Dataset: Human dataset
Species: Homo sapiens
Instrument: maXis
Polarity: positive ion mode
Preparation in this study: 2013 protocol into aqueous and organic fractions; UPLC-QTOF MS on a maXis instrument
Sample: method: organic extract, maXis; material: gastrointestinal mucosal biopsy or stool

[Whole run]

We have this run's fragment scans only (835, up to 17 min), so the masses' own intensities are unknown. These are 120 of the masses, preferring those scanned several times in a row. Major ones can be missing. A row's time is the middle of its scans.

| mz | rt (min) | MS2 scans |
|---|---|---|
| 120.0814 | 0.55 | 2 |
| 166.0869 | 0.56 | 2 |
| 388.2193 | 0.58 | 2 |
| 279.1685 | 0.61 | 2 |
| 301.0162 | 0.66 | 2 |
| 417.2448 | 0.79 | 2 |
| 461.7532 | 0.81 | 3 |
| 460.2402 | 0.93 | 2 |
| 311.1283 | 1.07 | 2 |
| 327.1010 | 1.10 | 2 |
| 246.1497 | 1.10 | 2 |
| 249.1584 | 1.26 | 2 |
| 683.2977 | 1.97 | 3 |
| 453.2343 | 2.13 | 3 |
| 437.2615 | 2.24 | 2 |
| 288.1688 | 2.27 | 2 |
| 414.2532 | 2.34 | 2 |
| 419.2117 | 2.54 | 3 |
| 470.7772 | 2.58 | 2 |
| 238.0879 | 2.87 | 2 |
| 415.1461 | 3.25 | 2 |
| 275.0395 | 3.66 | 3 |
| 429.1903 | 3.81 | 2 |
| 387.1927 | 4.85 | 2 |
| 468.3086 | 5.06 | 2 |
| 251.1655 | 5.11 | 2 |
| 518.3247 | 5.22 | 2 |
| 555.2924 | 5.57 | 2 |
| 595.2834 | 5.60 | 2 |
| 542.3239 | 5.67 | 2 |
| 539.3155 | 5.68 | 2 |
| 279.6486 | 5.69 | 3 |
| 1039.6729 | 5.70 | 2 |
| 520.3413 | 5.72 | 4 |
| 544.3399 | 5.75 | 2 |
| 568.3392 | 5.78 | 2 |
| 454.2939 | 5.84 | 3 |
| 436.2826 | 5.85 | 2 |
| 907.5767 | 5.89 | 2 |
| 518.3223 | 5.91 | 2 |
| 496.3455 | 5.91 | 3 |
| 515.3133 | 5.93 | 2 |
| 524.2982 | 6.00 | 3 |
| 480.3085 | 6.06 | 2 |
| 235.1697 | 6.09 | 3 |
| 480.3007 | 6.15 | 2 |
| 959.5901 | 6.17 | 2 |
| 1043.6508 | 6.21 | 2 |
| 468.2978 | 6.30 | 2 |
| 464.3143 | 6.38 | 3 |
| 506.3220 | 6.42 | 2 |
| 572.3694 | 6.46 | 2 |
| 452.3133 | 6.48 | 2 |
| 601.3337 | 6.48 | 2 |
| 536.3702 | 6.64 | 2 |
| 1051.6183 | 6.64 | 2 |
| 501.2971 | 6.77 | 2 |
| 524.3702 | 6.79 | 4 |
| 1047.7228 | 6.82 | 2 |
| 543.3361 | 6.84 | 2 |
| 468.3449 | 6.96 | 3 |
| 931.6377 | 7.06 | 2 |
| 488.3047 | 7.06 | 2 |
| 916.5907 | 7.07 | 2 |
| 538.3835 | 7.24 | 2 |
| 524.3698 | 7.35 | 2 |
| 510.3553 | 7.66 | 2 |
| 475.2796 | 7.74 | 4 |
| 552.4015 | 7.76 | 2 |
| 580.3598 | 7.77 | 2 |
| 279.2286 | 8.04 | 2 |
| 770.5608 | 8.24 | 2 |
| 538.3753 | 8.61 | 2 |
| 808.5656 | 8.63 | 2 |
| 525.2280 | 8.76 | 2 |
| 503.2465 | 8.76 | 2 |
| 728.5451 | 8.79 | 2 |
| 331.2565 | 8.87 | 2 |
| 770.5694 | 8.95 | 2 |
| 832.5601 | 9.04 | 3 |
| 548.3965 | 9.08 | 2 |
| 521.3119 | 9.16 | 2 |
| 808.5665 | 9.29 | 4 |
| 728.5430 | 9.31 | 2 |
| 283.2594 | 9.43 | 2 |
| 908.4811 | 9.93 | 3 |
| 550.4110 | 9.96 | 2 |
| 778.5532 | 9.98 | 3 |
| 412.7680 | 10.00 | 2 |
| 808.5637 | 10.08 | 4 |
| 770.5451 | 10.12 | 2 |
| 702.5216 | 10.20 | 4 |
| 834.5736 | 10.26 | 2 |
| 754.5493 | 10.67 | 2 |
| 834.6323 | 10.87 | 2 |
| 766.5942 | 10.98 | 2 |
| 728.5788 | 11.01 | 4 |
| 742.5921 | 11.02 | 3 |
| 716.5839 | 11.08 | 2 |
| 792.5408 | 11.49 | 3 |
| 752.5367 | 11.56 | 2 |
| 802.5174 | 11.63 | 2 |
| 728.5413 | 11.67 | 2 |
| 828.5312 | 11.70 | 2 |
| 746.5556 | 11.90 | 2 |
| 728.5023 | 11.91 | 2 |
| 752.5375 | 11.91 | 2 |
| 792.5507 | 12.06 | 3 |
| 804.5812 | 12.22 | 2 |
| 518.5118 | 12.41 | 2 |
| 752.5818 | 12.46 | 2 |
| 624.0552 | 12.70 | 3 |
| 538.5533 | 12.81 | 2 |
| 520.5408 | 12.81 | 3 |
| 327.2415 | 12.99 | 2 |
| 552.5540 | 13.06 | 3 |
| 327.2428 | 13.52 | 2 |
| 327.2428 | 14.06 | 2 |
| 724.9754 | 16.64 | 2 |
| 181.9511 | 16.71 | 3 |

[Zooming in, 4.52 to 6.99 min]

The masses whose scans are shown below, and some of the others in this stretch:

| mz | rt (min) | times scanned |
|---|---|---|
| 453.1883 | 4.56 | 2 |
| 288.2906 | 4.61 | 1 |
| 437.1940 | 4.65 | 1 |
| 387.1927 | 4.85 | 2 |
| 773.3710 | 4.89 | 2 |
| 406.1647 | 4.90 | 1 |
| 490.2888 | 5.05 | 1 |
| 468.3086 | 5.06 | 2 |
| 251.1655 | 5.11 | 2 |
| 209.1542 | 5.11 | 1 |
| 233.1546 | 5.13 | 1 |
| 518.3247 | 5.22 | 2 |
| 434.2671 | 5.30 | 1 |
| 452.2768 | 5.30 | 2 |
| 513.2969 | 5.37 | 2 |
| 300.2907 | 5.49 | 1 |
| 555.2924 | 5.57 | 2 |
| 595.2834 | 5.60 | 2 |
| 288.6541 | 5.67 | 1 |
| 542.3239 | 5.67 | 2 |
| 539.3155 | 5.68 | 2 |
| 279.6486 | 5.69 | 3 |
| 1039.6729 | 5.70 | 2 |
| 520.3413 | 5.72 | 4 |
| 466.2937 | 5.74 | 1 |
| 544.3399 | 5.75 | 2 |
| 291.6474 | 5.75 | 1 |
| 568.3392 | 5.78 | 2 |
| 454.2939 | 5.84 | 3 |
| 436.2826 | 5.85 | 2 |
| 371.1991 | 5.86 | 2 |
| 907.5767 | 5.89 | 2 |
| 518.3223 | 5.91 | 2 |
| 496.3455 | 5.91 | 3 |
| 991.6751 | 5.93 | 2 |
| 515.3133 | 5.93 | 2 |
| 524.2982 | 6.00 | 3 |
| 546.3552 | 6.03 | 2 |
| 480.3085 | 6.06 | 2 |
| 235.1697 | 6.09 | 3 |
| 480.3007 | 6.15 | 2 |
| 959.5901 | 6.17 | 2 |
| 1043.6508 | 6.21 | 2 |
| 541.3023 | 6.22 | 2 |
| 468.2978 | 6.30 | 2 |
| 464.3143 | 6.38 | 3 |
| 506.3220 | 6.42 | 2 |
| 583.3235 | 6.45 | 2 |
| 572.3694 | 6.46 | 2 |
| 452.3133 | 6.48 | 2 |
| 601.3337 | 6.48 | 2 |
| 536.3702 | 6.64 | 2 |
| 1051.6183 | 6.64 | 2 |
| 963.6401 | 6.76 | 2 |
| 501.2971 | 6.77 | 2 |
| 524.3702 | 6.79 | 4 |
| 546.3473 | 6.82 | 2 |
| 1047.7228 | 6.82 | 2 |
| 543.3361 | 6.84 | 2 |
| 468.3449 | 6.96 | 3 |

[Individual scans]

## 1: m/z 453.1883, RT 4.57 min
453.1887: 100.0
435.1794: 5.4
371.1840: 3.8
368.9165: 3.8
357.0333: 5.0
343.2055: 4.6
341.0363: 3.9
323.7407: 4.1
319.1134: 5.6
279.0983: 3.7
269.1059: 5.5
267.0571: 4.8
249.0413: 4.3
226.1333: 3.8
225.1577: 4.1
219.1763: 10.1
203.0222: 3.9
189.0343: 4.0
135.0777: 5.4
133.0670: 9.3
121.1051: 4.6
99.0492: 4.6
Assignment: Ion formula probably C24H30NaO7+. This scan alone may not settle the call.

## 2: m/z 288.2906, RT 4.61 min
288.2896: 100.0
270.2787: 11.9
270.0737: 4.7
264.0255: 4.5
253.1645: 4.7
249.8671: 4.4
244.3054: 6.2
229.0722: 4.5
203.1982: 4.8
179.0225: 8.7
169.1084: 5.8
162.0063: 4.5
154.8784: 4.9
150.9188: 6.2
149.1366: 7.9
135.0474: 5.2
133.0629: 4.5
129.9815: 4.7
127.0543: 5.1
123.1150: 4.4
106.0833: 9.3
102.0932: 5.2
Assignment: Ion formula probably C17H38NO2+.

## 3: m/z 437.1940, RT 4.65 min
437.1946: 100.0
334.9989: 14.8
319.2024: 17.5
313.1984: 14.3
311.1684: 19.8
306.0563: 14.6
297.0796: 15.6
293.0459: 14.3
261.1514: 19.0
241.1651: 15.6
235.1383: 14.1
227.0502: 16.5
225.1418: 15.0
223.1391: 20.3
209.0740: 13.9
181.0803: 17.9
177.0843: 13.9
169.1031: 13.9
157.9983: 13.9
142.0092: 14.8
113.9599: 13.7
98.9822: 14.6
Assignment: Ion formula probably C24H30NaO6+. This scan alone may not settle the call. Some main peaks are unassigned, so the spectrum may be mixed.

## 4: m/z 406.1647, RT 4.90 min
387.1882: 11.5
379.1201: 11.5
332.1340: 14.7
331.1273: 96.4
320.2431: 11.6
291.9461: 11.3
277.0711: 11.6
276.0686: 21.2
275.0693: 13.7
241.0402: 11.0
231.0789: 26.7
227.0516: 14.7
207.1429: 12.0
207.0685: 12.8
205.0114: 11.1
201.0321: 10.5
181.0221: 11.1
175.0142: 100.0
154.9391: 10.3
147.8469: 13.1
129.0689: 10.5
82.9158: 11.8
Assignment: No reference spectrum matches. Formula: undetermined.

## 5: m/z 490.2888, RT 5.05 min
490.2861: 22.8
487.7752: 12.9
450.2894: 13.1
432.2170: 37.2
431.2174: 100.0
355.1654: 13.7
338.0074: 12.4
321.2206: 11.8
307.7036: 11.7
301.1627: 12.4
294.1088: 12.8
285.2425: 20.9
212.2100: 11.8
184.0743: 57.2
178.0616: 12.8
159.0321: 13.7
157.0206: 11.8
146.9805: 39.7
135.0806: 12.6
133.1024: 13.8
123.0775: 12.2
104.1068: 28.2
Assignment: Probably LPC 14:0, C22H46NO7P, as [M+Na]+. (p = 0.84).
Peak assignments: 490.2861 C22H46NNaO7P+ precursor | 432.2170 C18H36NNaO7P+ loss of C4H10 | 431.2174 C19H37NaO7P+ loss of C3H9N | 285.2425 C17H33O3+ | 135.0806 C9H11O+ | 133.1024 C10H13+ | 123.0775 C6H12NaO+ | 104.1068 C5H14NO+

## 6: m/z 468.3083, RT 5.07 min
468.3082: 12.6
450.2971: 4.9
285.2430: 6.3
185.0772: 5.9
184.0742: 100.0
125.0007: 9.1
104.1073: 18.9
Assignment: Comes out with scan 5, and the two masses fit one molecule, C22H46NO7P, as [M+Na]+ there and [M+H]+ here. Level 3: LPC 14:0 | C22H46NO7P | [M+H]+.
Peak assignments: 468.3082 C22H47NO7P+ precursor | 450.2971 C22H45NO6P+ loss of H2O | 285.2430 C17H33O3+ loss of C5H14NO4P | 125.0007 C2H6O4P+ | 104.1073 C5H14NO+

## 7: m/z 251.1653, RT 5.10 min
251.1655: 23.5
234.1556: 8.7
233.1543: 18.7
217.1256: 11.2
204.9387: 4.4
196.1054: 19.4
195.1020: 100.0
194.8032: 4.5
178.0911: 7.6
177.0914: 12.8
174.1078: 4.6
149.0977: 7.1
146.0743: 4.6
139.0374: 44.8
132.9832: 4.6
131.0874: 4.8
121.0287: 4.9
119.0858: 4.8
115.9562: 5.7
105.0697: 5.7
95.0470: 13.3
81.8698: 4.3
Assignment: Ion formula probably C15H23O3+. This scan alone may not settle the call. (p = 0.86).
Peak assignments: 251.1655 C15H23O3+ precursor | 233.1543 C15H21O2+ loss of H2O | 195.1020 C11H15O3+ loss of C4H8 | 177.0914 C11H13O2+ loss of C4H10O | 149.0977 C10H13O+ loss of C5H10O2 | 121.0287 C7H5O2+ loss of C8H18O | 119.0858 C9H11+ loss of C6H12O3 | 105.0697 C8H9+ loss of C7H14O3

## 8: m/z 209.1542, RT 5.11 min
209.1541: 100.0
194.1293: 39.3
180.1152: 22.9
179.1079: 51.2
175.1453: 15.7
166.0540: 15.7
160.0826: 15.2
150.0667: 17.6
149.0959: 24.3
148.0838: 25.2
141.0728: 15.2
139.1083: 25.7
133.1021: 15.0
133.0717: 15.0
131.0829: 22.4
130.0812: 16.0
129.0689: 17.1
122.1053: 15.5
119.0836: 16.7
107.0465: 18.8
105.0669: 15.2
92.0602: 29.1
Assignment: Ion formula probably C13H21O2+. Some main peaks are unassigned, so the spectrum may be mixed.

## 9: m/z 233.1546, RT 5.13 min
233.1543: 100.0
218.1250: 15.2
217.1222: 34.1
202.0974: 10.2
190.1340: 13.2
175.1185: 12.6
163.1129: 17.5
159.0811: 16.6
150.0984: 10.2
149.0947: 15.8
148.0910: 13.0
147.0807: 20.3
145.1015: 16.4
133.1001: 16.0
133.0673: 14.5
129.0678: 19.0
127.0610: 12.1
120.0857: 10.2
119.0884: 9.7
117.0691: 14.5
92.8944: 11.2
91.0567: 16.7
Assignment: Ion formula probably C15H21O2+.

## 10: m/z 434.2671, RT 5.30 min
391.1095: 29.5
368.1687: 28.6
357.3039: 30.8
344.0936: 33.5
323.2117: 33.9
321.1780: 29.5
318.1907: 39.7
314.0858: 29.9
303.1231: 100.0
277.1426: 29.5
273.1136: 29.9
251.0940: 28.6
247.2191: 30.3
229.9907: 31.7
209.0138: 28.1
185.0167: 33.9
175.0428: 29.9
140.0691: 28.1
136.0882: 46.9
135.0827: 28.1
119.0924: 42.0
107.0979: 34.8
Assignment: The ion is C21H41NO6P+. This ion alone may not settle the call.

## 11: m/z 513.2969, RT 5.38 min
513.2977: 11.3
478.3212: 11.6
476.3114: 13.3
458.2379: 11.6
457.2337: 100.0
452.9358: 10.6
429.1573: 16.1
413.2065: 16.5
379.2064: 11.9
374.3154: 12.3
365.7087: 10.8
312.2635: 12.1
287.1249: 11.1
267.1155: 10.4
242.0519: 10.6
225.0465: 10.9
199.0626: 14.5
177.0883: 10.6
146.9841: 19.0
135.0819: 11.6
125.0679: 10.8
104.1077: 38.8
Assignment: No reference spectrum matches. Formula: undetermined. Losses from the precursor: C4H8 to 457.2337. Fragments with one fitting formula: 104.1077 C5H14NO+. Commonly read as 104.1077 (choline), though other structures fit.

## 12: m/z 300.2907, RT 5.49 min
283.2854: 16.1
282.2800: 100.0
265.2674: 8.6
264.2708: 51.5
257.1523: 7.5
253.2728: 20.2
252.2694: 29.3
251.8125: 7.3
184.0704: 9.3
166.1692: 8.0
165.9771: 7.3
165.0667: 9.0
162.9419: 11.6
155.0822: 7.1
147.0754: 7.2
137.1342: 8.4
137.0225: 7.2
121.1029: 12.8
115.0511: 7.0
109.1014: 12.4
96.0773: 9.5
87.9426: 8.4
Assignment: A weak lead: SPB 18:1;O2, C18H37NO2, [M+H]+. (p = 0.58).
Peak assignments: 282.2800 C18H36NO+ loss of H2O | 264.2708 C18H34N+ loss of 2 H2O | 252.2694 C17H34N+ loss of CH4O2 | 137.1342 C10H17+ | 121.1029 C9H13+ | 109.1014 C8H13+

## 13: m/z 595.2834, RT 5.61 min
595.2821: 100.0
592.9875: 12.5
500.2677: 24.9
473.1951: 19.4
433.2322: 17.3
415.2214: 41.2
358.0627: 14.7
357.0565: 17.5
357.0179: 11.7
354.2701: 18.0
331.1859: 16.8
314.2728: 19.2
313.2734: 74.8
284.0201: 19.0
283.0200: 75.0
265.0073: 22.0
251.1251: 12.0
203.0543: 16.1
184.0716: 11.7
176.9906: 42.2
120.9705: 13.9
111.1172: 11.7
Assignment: Probably LPI 16:0, C25H49O12P, as [M+Na]+. This scan alone may not settle the call. (p = 0.78).
Peak assignments: 595.2821 C25H49NaO12P+ precursor | 433.2322 C19H39NaO7P+ loss of C6H10O5 | 415.2214 C19H37NaO6P+ loss of C6H12O6 | 357.0179 C8H15NaO12P+ | 331.1859 C13H32O7P+ | 313.2734 C19H37O3+ | 251.1251 C12H20NaO4+ | 111.1172 C8H15+

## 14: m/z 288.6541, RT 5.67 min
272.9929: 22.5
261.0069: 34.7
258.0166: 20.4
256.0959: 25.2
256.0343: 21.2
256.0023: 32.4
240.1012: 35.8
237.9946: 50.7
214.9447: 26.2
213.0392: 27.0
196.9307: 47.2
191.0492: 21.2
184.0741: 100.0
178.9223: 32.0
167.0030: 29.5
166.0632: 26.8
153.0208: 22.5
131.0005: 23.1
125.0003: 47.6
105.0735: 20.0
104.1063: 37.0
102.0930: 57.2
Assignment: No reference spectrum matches. Formula: undetermined.

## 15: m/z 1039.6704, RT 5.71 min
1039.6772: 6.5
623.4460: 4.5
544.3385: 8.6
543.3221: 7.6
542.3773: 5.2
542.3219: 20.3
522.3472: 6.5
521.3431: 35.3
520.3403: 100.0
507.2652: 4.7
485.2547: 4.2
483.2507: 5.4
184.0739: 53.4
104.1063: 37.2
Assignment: Ion formula probably C52H101N2O14P2+. This ion alone may not settle the call. Some main peaks are unassigned, so the spectrum may be mixed.

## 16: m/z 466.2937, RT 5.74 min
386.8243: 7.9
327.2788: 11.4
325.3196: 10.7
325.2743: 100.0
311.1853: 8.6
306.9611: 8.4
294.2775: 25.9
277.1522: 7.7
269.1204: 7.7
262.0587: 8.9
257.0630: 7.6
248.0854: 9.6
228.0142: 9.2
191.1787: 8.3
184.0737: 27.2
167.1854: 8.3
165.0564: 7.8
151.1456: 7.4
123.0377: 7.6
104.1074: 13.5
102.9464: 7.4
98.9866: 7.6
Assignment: Ion formula probably C22H45NO7P+. (p = 0.88). Likely class: Glycerophospholipids.
Peak assignments: 325.2743 C20H37O3+ loss of C2H8NO4P | 294.2775 C19H36NO+ loss of C3H9O6P | 191.1787 C14H23+ | 184.0737 C5H15NO4P+ | 165.0564 C9H9O3+ | 104.1074 C5H14NO+

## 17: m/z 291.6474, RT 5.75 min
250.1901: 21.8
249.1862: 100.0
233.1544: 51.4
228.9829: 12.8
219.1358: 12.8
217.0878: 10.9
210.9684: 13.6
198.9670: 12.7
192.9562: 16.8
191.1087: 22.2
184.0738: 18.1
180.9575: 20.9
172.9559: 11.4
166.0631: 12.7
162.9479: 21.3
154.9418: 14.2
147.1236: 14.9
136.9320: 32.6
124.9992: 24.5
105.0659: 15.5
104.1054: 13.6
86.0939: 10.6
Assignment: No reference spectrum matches. Formula: undetermined.

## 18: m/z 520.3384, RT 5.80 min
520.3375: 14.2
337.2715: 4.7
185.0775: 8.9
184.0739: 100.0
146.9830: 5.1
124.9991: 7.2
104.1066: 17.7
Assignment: C26H51NO7P+; most likely C26H50NO7P as [M+H]+. No structure assigned. (p = 0.96). Likely class: Glycerophospholipids.
Peak assignments: 520.3375 C26H51NO7P+ precursor | 337.2715 C21H37O3+ loss of C5H14NO4P | 184.0739 C5H15NO4P+ | 146.9830 C4H4O4P+ | 124.9991 C2H6O4P+ | 104.1066 C5H14NO+

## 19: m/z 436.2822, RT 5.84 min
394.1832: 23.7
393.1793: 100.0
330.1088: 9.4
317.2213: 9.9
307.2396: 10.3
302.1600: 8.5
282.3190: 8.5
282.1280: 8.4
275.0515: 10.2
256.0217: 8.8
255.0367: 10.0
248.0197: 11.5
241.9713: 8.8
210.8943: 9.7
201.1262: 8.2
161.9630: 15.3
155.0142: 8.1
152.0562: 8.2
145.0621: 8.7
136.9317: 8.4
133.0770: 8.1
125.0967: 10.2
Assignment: Ion formula probably C21H43NO6P+. This scan alone may not settle the call. Some main peaks are unassigned, so the spectrum may be mixed.

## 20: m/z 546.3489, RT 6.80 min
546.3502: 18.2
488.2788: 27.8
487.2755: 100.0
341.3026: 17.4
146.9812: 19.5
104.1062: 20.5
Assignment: C26H54NO7P, [M+Na]+: LPC 18:0 or an isomer (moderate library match). Branching and the place of the chain on the backbone are not determined.
Peak assignments: 546.3502 C26H54NNaO7P+ precursor | 487.2755 C23H45NaO7P+ loss of C3H9N | 341.3026 C21H41O3+ | 146.9812 C2H5NaO4P+ | 104.1062 C5H14NO+

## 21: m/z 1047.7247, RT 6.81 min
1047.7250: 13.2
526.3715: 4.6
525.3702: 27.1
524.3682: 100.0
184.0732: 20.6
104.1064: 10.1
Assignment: Appears at about the same time as scan 20, and the two masses fit one molecule, C26H54NO7P, as [M+Na]+ there and [2M+H]+ here. The ion is then C52H109N2O14P2+.

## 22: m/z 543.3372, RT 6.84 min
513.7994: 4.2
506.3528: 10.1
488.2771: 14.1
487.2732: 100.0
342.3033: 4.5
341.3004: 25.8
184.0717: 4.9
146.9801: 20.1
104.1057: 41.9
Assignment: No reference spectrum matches. Formula: undetermined. Losses from the precursor: C4H8 to 487.2732. Fragments with one fitting formula: 104.1057 C5H14NO+. Commonly read as 104.1057 (choline), though other structures fit.

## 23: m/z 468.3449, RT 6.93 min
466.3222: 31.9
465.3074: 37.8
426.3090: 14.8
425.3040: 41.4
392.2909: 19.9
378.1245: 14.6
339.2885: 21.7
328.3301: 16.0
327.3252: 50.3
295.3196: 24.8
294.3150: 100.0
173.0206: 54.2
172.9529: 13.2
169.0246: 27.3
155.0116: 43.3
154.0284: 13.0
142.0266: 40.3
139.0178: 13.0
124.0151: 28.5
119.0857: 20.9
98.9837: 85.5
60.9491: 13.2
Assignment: Probably LPE O-18:0, C23H50NO6P, as [M+H]+. This scan alone may not settle the call. (p = 0.78).
Peak assignments: 425.3040 C21H46O6P+ loss of C2H5N | 392.2909 C20H43NO4P+ loss of C3H8O2 | 339.2885 C21H39O3+ | 327.3252 C21H43O2+ loss of C2H8NO4P | 294.3150 C20H40N+ | 173.0206 C3H10O6P+ | 169.0246 C4H10O5P+ | 142.0266 C2H9NO4P+ | 124.0151 C2H7NO3P+ | 119.0857 C9H11+ | 98.9837 H4O4P+

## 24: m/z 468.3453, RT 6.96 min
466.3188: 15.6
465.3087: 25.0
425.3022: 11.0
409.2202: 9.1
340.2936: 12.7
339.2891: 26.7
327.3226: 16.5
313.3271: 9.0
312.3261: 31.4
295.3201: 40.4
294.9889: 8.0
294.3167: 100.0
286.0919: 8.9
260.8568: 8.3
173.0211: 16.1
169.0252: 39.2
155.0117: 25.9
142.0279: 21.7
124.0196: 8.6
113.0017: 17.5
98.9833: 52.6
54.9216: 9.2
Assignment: Ion formula probably C23H51NO6P+. This scan alone may not settle the call. (p = 0.82).
Peak assignments: 425.3022 C21H46O6P+ loss of C2H5N | 339.2891 C21H39O3+ | 312.3261 C20H42NO+ loss of C3H9O5P | 294.3167 C20H40N+ | 173.0211 C3H10O6P+ | 169.0252 C4H10O5P+ | 98.9833 H4O4P+

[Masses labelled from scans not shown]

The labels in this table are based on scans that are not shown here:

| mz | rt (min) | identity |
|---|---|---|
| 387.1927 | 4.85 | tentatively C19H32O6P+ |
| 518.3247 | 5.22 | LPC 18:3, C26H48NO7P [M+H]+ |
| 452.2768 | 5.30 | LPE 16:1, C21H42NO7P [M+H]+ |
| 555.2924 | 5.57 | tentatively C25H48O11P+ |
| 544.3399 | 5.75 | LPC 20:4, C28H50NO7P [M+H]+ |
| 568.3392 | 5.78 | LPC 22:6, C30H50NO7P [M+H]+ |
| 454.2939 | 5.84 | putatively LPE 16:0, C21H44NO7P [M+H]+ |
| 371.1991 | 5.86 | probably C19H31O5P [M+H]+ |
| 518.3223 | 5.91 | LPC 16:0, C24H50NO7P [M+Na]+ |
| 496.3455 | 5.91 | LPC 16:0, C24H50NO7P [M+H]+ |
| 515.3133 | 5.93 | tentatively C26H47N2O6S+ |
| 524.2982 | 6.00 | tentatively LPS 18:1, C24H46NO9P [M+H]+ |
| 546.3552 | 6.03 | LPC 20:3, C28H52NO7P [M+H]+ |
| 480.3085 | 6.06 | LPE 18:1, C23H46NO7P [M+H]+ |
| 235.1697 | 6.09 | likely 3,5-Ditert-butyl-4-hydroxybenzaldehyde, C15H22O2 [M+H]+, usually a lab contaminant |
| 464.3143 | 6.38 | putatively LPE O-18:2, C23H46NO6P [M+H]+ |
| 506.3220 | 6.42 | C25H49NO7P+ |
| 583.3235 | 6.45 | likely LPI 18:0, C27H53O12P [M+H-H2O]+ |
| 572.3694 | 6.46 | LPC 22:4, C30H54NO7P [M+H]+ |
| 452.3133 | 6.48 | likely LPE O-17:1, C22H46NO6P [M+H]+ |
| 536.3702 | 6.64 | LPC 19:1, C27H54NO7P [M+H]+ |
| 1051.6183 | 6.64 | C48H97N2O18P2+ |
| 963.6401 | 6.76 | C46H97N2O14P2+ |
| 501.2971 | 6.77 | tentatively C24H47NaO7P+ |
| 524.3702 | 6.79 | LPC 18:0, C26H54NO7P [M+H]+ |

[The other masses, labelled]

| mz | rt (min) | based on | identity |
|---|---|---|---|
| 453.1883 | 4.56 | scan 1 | tentatively C24H30NaO7+ |
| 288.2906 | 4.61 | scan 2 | tentatively C17H38NO2+ |
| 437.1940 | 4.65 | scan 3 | tentatively C24H30NaO6+ (the spectrum may be mixed) |
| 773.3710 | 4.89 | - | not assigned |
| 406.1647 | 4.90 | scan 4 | not assigned |
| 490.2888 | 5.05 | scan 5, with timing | probably [M+Na]+ of the molecule that gives 468.3086 (LPC 14:0) |
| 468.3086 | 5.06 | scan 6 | LPC 14:0, C22H46NO7P [M+H]+ |
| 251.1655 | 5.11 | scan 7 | tentatively C15H23O3+ |
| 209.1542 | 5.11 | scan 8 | tentatively C13H21O2+ (the spectrum may be mixed) |
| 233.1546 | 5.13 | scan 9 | tentatively C15H21O2+ |
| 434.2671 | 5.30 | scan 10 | probably C21H41NO6P+ |
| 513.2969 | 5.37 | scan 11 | not assigned |
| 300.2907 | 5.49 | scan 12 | tentatively SPB 18:1;O2, C18H37NO2 [M+H]+ |
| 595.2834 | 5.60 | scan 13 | likely LPI 16:0, C25H49O12P [M+Na]+ |
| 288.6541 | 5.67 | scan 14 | not assigned |
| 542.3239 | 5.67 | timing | probably [M+Na]+ of the molecule that gives 520.3413 (C26H50NO7P) |
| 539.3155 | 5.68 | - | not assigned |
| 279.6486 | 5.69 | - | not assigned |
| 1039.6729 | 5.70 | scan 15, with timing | probably [2M+H]+ of the molecule that gives 520.3413 (C26H50NO7P) |
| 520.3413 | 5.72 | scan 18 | probably C26H50NO7P [M+H]+ |
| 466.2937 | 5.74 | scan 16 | tentatively C22H45NO7P+ |
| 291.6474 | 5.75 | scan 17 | not assigned |
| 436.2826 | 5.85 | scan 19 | tentatively C21H43NO6P+ (the spectrum may be mixed) |
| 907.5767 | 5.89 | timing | probably [2M+H]+ of the molecule that gives 454.2939 (putatively LPE 16:0) |
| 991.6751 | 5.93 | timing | probably [2M+H]+ of the molecule that gives 518.3223 (LPC 16:0) |
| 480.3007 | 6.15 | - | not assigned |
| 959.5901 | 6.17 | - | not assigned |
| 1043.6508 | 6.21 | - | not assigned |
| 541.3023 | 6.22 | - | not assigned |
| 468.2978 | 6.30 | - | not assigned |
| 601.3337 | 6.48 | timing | probably [M+H]+ of the molecule that gives 583.3235 (likely LPI 18:0) |
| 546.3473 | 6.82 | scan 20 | tentatively LPC 18:0 or an isomer, C26H54NO7P [M+Na]+ |
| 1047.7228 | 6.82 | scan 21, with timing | probably [2M+H]+ of the molecule that gives 546.3473 (tentatively LPC 18:0 or an isomer) |
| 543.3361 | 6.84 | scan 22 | not assigned |
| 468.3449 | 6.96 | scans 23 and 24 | likely LPE O-18:0, C23H50NO6P [M+H]+ |

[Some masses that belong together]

- At 5.06 min, 2 masses probably come from one molecule, LPC 14:0 (C22H46NO7P): 468.3086 [M+H]+ and 490.2888 [M+Na]+.
- At 5.72 min, 3 masses probably come from one molecule, C26H50NO7P: 520.3413 [M+H]+, 542.3239 [M+Na]+ and 1039.6729 [2M+H]+.
- At 5.84 min, 2 masses probably come from one molecule, putatively LPE 16:0 (C21H44NO7P): 454.2939 [M+H]+ and 907.5767 [2M+H]+.
- At 5.91 min, 2 masses probably come from one molecule, LPC 16:0 (C24H50NO7P): 518.3223 [M+Na]+ and 991.6751 [2M+H]+.
- At 6.45 min, 2 masses probably come from one molecule, likely LPI 18:0 (C27H53O12P): 583.3235 [M+H-H2O]+ and 601.3337 [M+H]+.
- At 6.82 min, 2 masses probably come from one molecule, tentatively LPC 18:0 or an isomer (C26H54NO7P): 546.3473 [M+Na]+ and 1047.7228 [2M+H]+.